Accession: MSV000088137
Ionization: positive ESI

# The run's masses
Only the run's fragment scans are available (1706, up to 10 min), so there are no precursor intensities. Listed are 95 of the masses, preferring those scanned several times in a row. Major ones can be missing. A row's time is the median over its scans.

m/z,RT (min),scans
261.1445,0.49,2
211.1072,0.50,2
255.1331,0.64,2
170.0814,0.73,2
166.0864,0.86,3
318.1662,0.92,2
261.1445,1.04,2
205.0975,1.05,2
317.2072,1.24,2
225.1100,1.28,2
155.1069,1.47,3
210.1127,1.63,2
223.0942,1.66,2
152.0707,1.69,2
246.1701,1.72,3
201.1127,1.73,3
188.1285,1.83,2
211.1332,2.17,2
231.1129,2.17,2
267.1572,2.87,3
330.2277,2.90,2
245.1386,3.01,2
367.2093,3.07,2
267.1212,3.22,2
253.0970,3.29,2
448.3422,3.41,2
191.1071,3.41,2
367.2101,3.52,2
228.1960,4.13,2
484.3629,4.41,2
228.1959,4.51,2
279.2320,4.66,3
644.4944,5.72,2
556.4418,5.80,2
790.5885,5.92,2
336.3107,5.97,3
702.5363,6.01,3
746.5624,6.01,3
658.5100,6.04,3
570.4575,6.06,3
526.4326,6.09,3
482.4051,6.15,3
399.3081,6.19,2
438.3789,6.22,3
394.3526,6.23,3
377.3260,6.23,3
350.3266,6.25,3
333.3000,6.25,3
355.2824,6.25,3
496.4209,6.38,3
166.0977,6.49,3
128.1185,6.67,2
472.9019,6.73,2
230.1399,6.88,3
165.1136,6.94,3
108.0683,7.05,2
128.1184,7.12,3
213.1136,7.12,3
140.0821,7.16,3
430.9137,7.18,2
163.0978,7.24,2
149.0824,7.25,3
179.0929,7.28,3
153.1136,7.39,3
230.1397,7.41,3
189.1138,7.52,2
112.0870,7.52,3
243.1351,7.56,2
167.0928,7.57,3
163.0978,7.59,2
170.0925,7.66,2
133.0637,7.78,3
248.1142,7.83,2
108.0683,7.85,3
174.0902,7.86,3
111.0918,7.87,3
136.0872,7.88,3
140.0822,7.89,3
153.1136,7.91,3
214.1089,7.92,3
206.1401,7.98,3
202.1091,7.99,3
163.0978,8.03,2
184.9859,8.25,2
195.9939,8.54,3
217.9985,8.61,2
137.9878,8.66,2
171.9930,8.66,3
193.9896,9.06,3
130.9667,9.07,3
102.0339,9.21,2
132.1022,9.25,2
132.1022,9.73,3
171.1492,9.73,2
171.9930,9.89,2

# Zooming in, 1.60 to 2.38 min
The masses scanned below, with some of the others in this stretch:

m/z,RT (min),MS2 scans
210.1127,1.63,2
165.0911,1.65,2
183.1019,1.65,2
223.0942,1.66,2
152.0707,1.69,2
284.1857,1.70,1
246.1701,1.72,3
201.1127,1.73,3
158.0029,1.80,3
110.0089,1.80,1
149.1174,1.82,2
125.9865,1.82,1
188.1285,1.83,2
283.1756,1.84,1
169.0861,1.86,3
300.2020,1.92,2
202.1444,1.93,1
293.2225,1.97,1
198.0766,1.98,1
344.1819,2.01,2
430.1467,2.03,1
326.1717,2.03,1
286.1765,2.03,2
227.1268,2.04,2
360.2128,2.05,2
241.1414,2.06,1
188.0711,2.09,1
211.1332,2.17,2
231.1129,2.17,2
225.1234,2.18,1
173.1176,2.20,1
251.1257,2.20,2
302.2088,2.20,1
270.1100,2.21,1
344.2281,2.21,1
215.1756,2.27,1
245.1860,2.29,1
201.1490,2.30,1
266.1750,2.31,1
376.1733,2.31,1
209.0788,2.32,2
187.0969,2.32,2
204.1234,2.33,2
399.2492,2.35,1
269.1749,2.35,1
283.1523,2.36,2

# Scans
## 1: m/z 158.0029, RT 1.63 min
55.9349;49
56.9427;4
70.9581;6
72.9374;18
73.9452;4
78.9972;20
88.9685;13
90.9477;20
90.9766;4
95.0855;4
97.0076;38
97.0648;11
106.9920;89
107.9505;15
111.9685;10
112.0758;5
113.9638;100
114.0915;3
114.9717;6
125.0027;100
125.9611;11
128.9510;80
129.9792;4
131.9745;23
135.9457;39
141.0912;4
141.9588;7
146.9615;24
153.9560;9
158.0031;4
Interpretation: Probably not a sample metabolite as such: iron adduct ion, FeC5H10O2+. (p = 0.97)

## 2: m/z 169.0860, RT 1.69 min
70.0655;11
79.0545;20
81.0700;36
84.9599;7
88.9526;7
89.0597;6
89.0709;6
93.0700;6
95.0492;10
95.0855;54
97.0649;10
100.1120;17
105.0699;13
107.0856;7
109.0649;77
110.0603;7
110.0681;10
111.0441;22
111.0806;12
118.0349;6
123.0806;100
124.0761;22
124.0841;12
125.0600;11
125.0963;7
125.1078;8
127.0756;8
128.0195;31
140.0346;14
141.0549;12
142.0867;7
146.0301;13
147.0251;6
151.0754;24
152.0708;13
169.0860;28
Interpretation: Neutral losses: H2O to 151.0754, CH2O2 to 123.0806, C2H4O2 to 109.0649, C2H2O3 to 95.0855. Fragments with one fitting formula: 141.0549 C7H9O3+, 127.0756 C7H11O2+, 125.0963 C8H13O+, 125.0600 C7H9O2+, 124.0761 C7H10NO+, 123.0806 C8H11O+, 111.0806 C7H11O+, 111.0441 C6H7O2+, 110.0603 C6H8NO+, 109.0649 C7H9O+, 107.0856 C8H11+, 105.0699 C8H9+, 97.0649 C6H9O+, 95.0855 C7H11+, 95.0492 C6H7O+, 93.0700 C7H9+, 89.0709 C3H9N2O+, 89.0597 C4H9O2+, 81.0700 C6H9+, 79.0545 C6H7+.

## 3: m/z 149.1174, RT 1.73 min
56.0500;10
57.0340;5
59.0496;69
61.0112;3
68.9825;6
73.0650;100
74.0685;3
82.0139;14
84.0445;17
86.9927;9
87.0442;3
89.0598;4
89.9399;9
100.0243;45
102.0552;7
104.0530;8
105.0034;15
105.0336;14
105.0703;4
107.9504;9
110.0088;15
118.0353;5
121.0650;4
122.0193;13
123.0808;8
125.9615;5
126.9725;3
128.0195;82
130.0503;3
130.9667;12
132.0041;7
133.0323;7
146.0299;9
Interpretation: C7H17O3+; most likely C7H16O3 as [M+H]+. No structure assigned. Some main peaks are unassigned, so the spectrum may be mixed.

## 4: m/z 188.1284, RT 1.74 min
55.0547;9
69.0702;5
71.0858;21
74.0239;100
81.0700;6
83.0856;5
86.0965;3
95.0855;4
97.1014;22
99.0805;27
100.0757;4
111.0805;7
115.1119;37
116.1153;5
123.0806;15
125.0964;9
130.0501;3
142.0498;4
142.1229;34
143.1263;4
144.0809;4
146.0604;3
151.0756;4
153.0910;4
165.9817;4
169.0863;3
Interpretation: Tentatively 2-amino-4-oxononanoic acid, CCCCCC(=O)CC(N)C(=O)O (C9H17NO3, [M+H]+). (p = 0.69). Class: Carboxylic acids and derivatives.
Peak formulas, by exact mass:
  55.0547 C4H7+
  69.0702 C5H9+
  71.0858 C5H11+
  74.0239 C2H4NO2+
  81.0700 C6H9+
  83.0856 C6H11+
  95.0855 C7H11+ loss of C2H7NO3
  97.1014 C7H13+ loss of C2H5NO3
  99.0805 C6H11O+ loss of C3H7NO2
  111.0805 C7H11O+ loss of C2H7NO2
  115.1119 C7H15O+ loss of C2H3NO2
  123.0806 C8H11O+
  125.0964 C8H13O+ loss of CH5NO2
  142.1229 C8H16NO+ loss of CH2O2
  153.0910 C9H13O2+ loss of H2O + NH3
Ranked candidates for C9H17NO3 [M+H]+:
  2-amino-4-oxononanoic acid, CCCCCC(=O)CC(N)C(=O)O 0.69
  something else 0.31

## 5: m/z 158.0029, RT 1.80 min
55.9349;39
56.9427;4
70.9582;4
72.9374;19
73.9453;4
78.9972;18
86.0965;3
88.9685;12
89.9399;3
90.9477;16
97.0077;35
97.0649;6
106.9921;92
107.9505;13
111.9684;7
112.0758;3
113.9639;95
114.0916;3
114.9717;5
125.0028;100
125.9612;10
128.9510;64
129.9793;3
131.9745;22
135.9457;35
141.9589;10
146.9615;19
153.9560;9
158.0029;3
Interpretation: Probably not a sample metabolite as such: iron adduct ion, FeC5H10O2+. This scan alone may not settle the call. (p = 0.95)

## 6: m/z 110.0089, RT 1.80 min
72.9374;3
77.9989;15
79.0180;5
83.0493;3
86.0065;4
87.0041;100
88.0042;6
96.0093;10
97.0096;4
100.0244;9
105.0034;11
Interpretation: Probably not a sample metabolite as such: magnesium adduct ion, MgC3H4NO2+. (p = 0.94)

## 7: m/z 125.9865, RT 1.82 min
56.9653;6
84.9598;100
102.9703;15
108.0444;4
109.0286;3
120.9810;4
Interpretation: Probably not a sample metabolite as such: calcium adduct ion, CaC3H4NO2+. (p = 0.65)

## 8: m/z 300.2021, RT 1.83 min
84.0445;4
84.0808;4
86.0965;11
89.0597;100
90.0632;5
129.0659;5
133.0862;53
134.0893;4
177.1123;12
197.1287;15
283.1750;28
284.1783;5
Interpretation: [M+NH4]+ of C12H26O7, probably Hexaethylene glycol, OCCOCCOCCOCCOCCOCCO. (p = 0.83).
Peak formulas, by exact mass:
  89.0597 C4H9O2+ (piece *CCOCCO)
  133.0862 C6H13O3+ (piece *CCOCCOCCO)
  283.1750 C12H27O7+ loss of NH3
Ranked candidates for C12H26O7 [M+NH4]+:
  Hexaethylene glycol, OCCOCCOCCOCCOCCOCCO 0.83
  something else 0.17

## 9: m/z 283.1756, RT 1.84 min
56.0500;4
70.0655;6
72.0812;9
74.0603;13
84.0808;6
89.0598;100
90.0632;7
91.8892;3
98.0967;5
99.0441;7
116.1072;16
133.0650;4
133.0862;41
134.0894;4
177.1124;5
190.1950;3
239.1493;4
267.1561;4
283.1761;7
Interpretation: Elutes with scan 8, and the two masses fit one molecule, C12H26O7, as [M+NH4]+ there and [M+H]+ here. [M+H]+ of C12H26O7, probably Hexaethylene glycol, OCCOCCOCCOCCOCCOCCO. This scan alone may not settle the call. (p = 0.83).
Peak formulas, by exact mass:
  89.0598 C4H9O2+ (piece *CCOCCO)
  99.0441 C5H7O2+
  133.0862 C6H13O3+ (piece *CCOCCOCCO)
  177.1124 C8H17O4+ (piece *CCOCCOCCOCCO)
  283.1761 C12H27O7+ precursor
Ranked candidates for C12H26O7 [M+H]+:
  Hexaethylene glycol, OCCOCCOCCOCCOCCOCCO 0.83
  something else 0.17

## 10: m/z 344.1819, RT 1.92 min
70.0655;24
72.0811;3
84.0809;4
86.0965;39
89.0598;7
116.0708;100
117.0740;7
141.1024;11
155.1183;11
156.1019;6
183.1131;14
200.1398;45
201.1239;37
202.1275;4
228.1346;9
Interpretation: [M+H]+ of C15H25N3O6; a weak lead is Asp-Ile-Pro, CCC(C)C(NC(=O)C(N)CC(=O)O)C(=O)N1CCCC1C(=O)O or something close to it. (p = 0.55).
Peak formulas, by exact mass:
  70.0655 C4H8N+
  84.0809 C5H10N+
  86.0965 C5H12N+
  89.0598 C4H9O2+
  116.0708 C5H10NO2+
  141.1024 C7H13N2O+
  155.1183 C8H15N2O+
  156.1019 C8H14NO2+
  183.1131 C9H15N2O2+
  200.1398 C9H18N3O2+
  201.1239 C9H17N2O3+
  228.1346 C10H18N3O3+

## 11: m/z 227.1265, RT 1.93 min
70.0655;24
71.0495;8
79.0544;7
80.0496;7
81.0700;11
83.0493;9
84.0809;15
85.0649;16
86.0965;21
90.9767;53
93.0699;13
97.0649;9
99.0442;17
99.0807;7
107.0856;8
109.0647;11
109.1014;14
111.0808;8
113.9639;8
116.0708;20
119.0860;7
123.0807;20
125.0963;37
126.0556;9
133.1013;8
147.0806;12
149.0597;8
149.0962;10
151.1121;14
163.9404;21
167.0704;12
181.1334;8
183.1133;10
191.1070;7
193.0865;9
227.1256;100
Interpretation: Fragments with one fitting formula: 151.1121 C10H15O+, 149.0962 C10H13O+, 133.1013 C10H13+, 125.0963 C8H13O+, 123.0807 C8H11O+, 119.0860 C9H11+, 111.0808 C7H11O+, 109.1014 C8H13+, 109.0647 C7H9O+, 107.0856 C8H11+, 99.0807 C6H11O+, 99.0442 C5H7O2+, 97.0649 C6H9O+, 93.0699 C7H9+, 86.0965 C5H12N+, 85.0649 C5H9O+, 84.0809 C5H10N+, 83.0493 C5H7O+, 81.0700 C6H9+, 80.0496 C5H6N+, 79.0544 C6H7+, 71.0495 C4H7O+, 70.0655 C4H8N+. Commonly read as 86.0965 (leucine or isoleucine immonium), 84.0809 (lysine or pipecolate immonium), 70.0655 (proline immonium), though other structures fit.

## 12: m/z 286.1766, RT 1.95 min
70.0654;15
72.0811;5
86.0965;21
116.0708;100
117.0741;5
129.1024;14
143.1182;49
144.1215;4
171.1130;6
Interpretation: [M+H]+ of C13H23N3O4; a weak lead is Gly-Ile-Pro, CCC(C)C(NC(=O)CN)C(=O)N1CCCC1C(=O)O or something close to it. (p = 0.51). Class: Carboxylic acids and derivatives.
Peak formulas, by exact mass:
  70.0654 C4H8N+
  72.0811 C4H10N+
  86.0965 C5H12N+
  116.0708 C5H10NO2+
  129.1024 C6H13N2O+
  143.1182 C7H15N2O+
  171.1130 C8H15N2O2+

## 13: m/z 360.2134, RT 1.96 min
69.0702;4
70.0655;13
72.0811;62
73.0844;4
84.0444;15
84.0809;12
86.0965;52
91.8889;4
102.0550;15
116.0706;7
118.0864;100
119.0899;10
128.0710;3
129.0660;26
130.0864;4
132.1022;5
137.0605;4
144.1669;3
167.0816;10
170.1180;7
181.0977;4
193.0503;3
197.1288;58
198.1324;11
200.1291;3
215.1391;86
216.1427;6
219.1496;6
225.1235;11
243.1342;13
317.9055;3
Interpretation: [M+H]+ of C16H29N3O6; a weak lead is Glu-Ile-Val, CCC(C)C(NC(=O)C(N)CCC(=O)O)C(=O)NC(C(=O)O)C(C)C or something close to it. (p = 0.51). Class: Polypeptides.
Peak formulas, by exact mass:
  70.0655 C4H8N+
  72.0811 C4H10N+
  84.0444 C4H6NO+
  84.0809 C5H10N+
  86.0965 C5H12N+
  102.0550 C4H8NO2+
  116.0706 C5H10NO2+
  118.0864 C5H12NO2+
  129.0660 C5H9N2O2+
  130.0864 C6H12NO2+
  132.1022 C6H14NO2+
  137.0605 C8H9O2+
  167.0816 C8H11N2O2+
  170.1180 C9H16NO2+
  197.1288 C10H17N2O2+
  215.1391 C10H19N2O3+
  219.1496 C13H19N2O+
  225.1235 C11H17N2O3+
  243.1342 C11H19N2O4+
Ranked candidates for C16H29N3O6 [M+H]+:
  Glu-Ile-Val, CCC(C)C(NC(=O)C(N)CCC(=O)O)C(=O)NC(C(=O)O)C(C)C 0.34
  Glu-Leu-Val, CC(C)CC(NC(=O)C(N)CCC(=O)O)C(=O)NC(C(=O)O)C(C)C 0.09
  something else 0.57

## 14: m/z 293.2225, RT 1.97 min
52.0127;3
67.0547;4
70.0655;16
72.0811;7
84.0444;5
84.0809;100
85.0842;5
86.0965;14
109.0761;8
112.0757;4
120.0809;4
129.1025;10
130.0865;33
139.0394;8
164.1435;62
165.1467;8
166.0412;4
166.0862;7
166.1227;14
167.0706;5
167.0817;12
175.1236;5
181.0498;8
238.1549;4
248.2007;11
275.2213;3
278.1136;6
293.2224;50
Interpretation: Ion formula C17H29N2O2+; adduct and structure open. (p = 0.95).
Peak formulas, by exact mass:
  67.0547 C5H7+
  70.0655 C4H8N+
  72.0811 C4H10N+
  84.0444 C4H6NO+
  84.0809 C5H10N+
  86.0965 C5H12N+
  109.0761 C6H9N2+
  112.0757 C6H10NO+
  120.0809 C8H10N+
  129.1025 C6H13N2O+
  130.0865 C6H12NO2+
  164.1435 C11H18N+
  166.0862 C9H12NO2+
  166.1227 C10H16NO+
  167.0817 C8H11N2O2+
  175.1236 C11H15N2+
  248.2007 C16H26NO+ loss of CH3NO
  293.2224 C17H29N2O2+ precursor

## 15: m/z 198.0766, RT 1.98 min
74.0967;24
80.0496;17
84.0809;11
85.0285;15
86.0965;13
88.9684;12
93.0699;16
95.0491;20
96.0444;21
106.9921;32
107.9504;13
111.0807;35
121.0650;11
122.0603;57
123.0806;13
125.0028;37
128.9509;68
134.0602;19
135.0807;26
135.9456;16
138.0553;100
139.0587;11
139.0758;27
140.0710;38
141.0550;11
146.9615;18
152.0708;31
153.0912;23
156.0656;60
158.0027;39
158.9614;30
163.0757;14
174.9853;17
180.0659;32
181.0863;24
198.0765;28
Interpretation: Ion formula C9H12NO4+; adduct and structure open. (p = 0.97).
Peak formulas, by exact mass:
  80.0496 C5H6N+
  84.0809 C5H10N+
  85.0285 C4H5O2+
  93.0699 C7H9+
  95.0491 C6H7O+
  96.0444 C5H6NO+
  111.0807 C7H11O+ loss of C2HNO3
  121.0650 C8H9O+ loss of CH3NO3
  122.0603 C7H8NO+ loss of C2H4O3
  123.0806 C8H11O+ loss of CHNO3
  134.0602 C8H8NO+ loss of CH2O2 + H2O
  138.0553 C7H8NO2+ loss of C2H4O2
  139.0758 C8H11O2+ loss of CHNO2
  140.0710 C7H10NO2+ loss of C2H2O2
  141.0550 C7H9O3+ loss of C2H3NO
  152.0708 C8H10NO2+ loss of CH2O2
  156.0656 C7H10NO3+ loss of C2H2O
  180.0659 C9H10NO3+ loss of H2O
  198.0765 C9H12NO4+ precursor

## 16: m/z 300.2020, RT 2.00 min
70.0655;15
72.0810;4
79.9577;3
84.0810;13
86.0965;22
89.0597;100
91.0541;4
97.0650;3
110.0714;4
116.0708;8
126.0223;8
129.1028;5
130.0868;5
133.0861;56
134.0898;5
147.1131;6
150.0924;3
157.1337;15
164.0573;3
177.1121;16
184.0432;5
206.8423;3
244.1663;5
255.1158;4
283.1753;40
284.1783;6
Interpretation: Ion formula C12H30NO7+; adduct and structure open. (p = 1.00). Class: Organooxygen compounds.
Peak formulas, by exact mass:
  89.0597 C4H9O2+
  91.0541 C7H7+
  133.0861 C6H13O3+
  283.1753 C12H27O7+ loss of NH3

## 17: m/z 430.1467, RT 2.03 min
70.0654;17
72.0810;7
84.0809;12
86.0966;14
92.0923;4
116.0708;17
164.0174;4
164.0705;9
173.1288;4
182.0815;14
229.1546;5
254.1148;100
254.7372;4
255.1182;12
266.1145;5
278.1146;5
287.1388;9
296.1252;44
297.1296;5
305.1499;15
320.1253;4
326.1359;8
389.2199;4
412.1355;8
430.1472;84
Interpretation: Neutral losses: C6H8O6 to 254.1148. Fragments with one fitting formula: 116.0708 C5H10NO2+, 86.0966 C5H12N+, 84.0809 C5H10N+, 72.0810 C4H10N+, 70.0654 C4H8N+. Commonly read as 70.0654 (proline immonium), though other structures fit. Tentative formulas, best first: C17H24N3O10+, score 0.27.

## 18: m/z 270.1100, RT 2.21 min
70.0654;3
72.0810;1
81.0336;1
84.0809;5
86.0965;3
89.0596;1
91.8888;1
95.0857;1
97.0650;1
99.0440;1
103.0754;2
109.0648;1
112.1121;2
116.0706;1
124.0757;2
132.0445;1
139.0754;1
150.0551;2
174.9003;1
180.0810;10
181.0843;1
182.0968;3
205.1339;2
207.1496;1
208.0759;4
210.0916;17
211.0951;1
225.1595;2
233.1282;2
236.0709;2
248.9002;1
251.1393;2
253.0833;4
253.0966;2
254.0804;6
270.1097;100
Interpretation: Ion formula C11H21KNO4+; adduct and structure open. Another ion of the same compound would help confirm this.

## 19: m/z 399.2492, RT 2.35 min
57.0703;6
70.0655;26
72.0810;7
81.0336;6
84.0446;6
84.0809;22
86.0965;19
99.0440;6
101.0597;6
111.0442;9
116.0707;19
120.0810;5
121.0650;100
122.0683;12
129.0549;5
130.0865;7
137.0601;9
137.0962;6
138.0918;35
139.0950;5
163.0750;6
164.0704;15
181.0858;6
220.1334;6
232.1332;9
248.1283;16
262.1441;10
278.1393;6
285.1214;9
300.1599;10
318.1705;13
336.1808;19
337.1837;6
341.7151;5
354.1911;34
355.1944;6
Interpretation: C20H35N2O6+; most likely C20H31NO6 as [M+NH4]+. No structure assigned. (p = 0.76).
Peak formulas, by exact mass:
  57.0703 C4H9+
  70.0655 C4H8N+
  72.0810 C4H10N+
  81.0336 C5H5O+
  84.0446 C4H6NO+
  84.0809 C5H10N+
  86.0965 C5H12N+
  99.0440 C5H7O2+
  101.0597 C5H9O2+
  111.0442 C6H7O2+
  116.0707 C5H10NO2+
  120.0810 C8H10N+
  121.0650 C8H9O+
  129.0549 C6H9O3+
  130.0865 C6H12NO2+
  137.0601 C8H9O2+
  137.0962 C9H13O+
  138.0918 C8H12NO+
  163.0750 C10H11O2+
  164.0704 C9H10NO2+
  181.0858 C10H13O3+
  220.1334 C13H18NO2+
  300.1599 C18H22NO3+
  318.1705 C18H24NO4+
  336.1808 C18H26NO5+
  354.1911 C18H28NO6+ loss of C2H7N

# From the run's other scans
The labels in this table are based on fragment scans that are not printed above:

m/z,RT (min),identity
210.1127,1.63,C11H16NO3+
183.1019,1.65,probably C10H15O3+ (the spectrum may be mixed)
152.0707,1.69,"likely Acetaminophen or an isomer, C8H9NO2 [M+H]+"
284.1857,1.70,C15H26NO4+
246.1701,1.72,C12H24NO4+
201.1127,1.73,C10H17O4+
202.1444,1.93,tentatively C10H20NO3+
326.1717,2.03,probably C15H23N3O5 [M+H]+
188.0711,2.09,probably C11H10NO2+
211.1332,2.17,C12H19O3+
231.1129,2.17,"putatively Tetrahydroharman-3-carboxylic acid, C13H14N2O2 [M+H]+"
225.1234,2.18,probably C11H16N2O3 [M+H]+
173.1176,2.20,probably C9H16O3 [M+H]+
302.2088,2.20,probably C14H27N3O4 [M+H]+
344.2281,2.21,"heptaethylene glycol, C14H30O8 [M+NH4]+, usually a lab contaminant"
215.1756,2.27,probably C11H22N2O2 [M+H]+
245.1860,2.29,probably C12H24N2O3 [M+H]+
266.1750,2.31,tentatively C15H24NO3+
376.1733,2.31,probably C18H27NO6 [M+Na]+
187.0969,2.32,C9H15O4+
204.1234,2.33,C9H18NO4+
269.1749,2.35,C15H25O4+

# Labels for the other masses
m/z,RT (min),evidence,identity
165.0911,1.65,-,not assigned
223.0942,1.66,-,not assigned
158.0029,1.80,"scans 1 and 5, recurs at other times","probably an iron adduct ion (perhaps background, or a peak's tail)"
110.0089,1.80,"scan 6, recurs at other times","probably a magnesium adduct ion (perhaps background, or a peak's tail)"
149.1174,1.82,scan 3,probably C7H16O3 [M+H]+ (the spectrum may be mixed)
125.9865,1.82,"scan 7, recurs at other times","probably a calcium adduct ion (perhaps background, or a peak's tail)"
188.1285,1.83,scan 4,"tentatively 2-amino-4-oxononanoic acid, C9H17NO3 [M+H]+"
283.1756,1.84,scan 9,"likely Hexaethylene glycol, C12H26O7 [M+H]+, usually a lab contaminant"
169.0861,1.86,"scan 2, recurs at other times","not assigned (perhaps background, or a peak's tail)"
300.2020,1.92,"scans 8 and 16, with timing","probably [M+NH4]+ of the molecule that gives 283.1756 (likely Hexaethylene glycol), usually a lab contaminant"
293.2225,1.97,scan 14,C17H29N2O2+
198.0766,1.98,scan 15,C9H12NO4+
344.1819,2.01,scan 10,"tentatively Asp-Ile-Pro or an isomer, C15H25N3O6 [M+H]+"
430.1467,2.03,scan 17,not assigned
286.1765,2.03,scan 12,"tentatively Gly-Ile-Pro or an isomer, C13H23N3O4 [M+H]+"
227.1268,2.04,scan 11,not assigned
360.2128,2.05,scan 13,"tentatively Glu-Ile-Val or an isomer, C16H29N3O6 [M+H]+"
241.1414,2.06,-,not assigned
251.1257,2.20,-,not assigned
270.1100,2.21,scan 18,probably C11H21KNO4+
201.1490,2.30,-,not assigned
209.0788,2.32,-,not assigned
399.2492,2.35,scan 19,probably C20H31NO6 [M+NH4]+
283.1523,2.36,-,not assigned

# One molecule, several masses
- At 1.84 min, 2 masses probably come from one molecule, likely Hexaethylene glycol (C12H26O7), usually a lab contaminant: 283.1756 [M+H]+ and 300.2020 [M+NH4]+.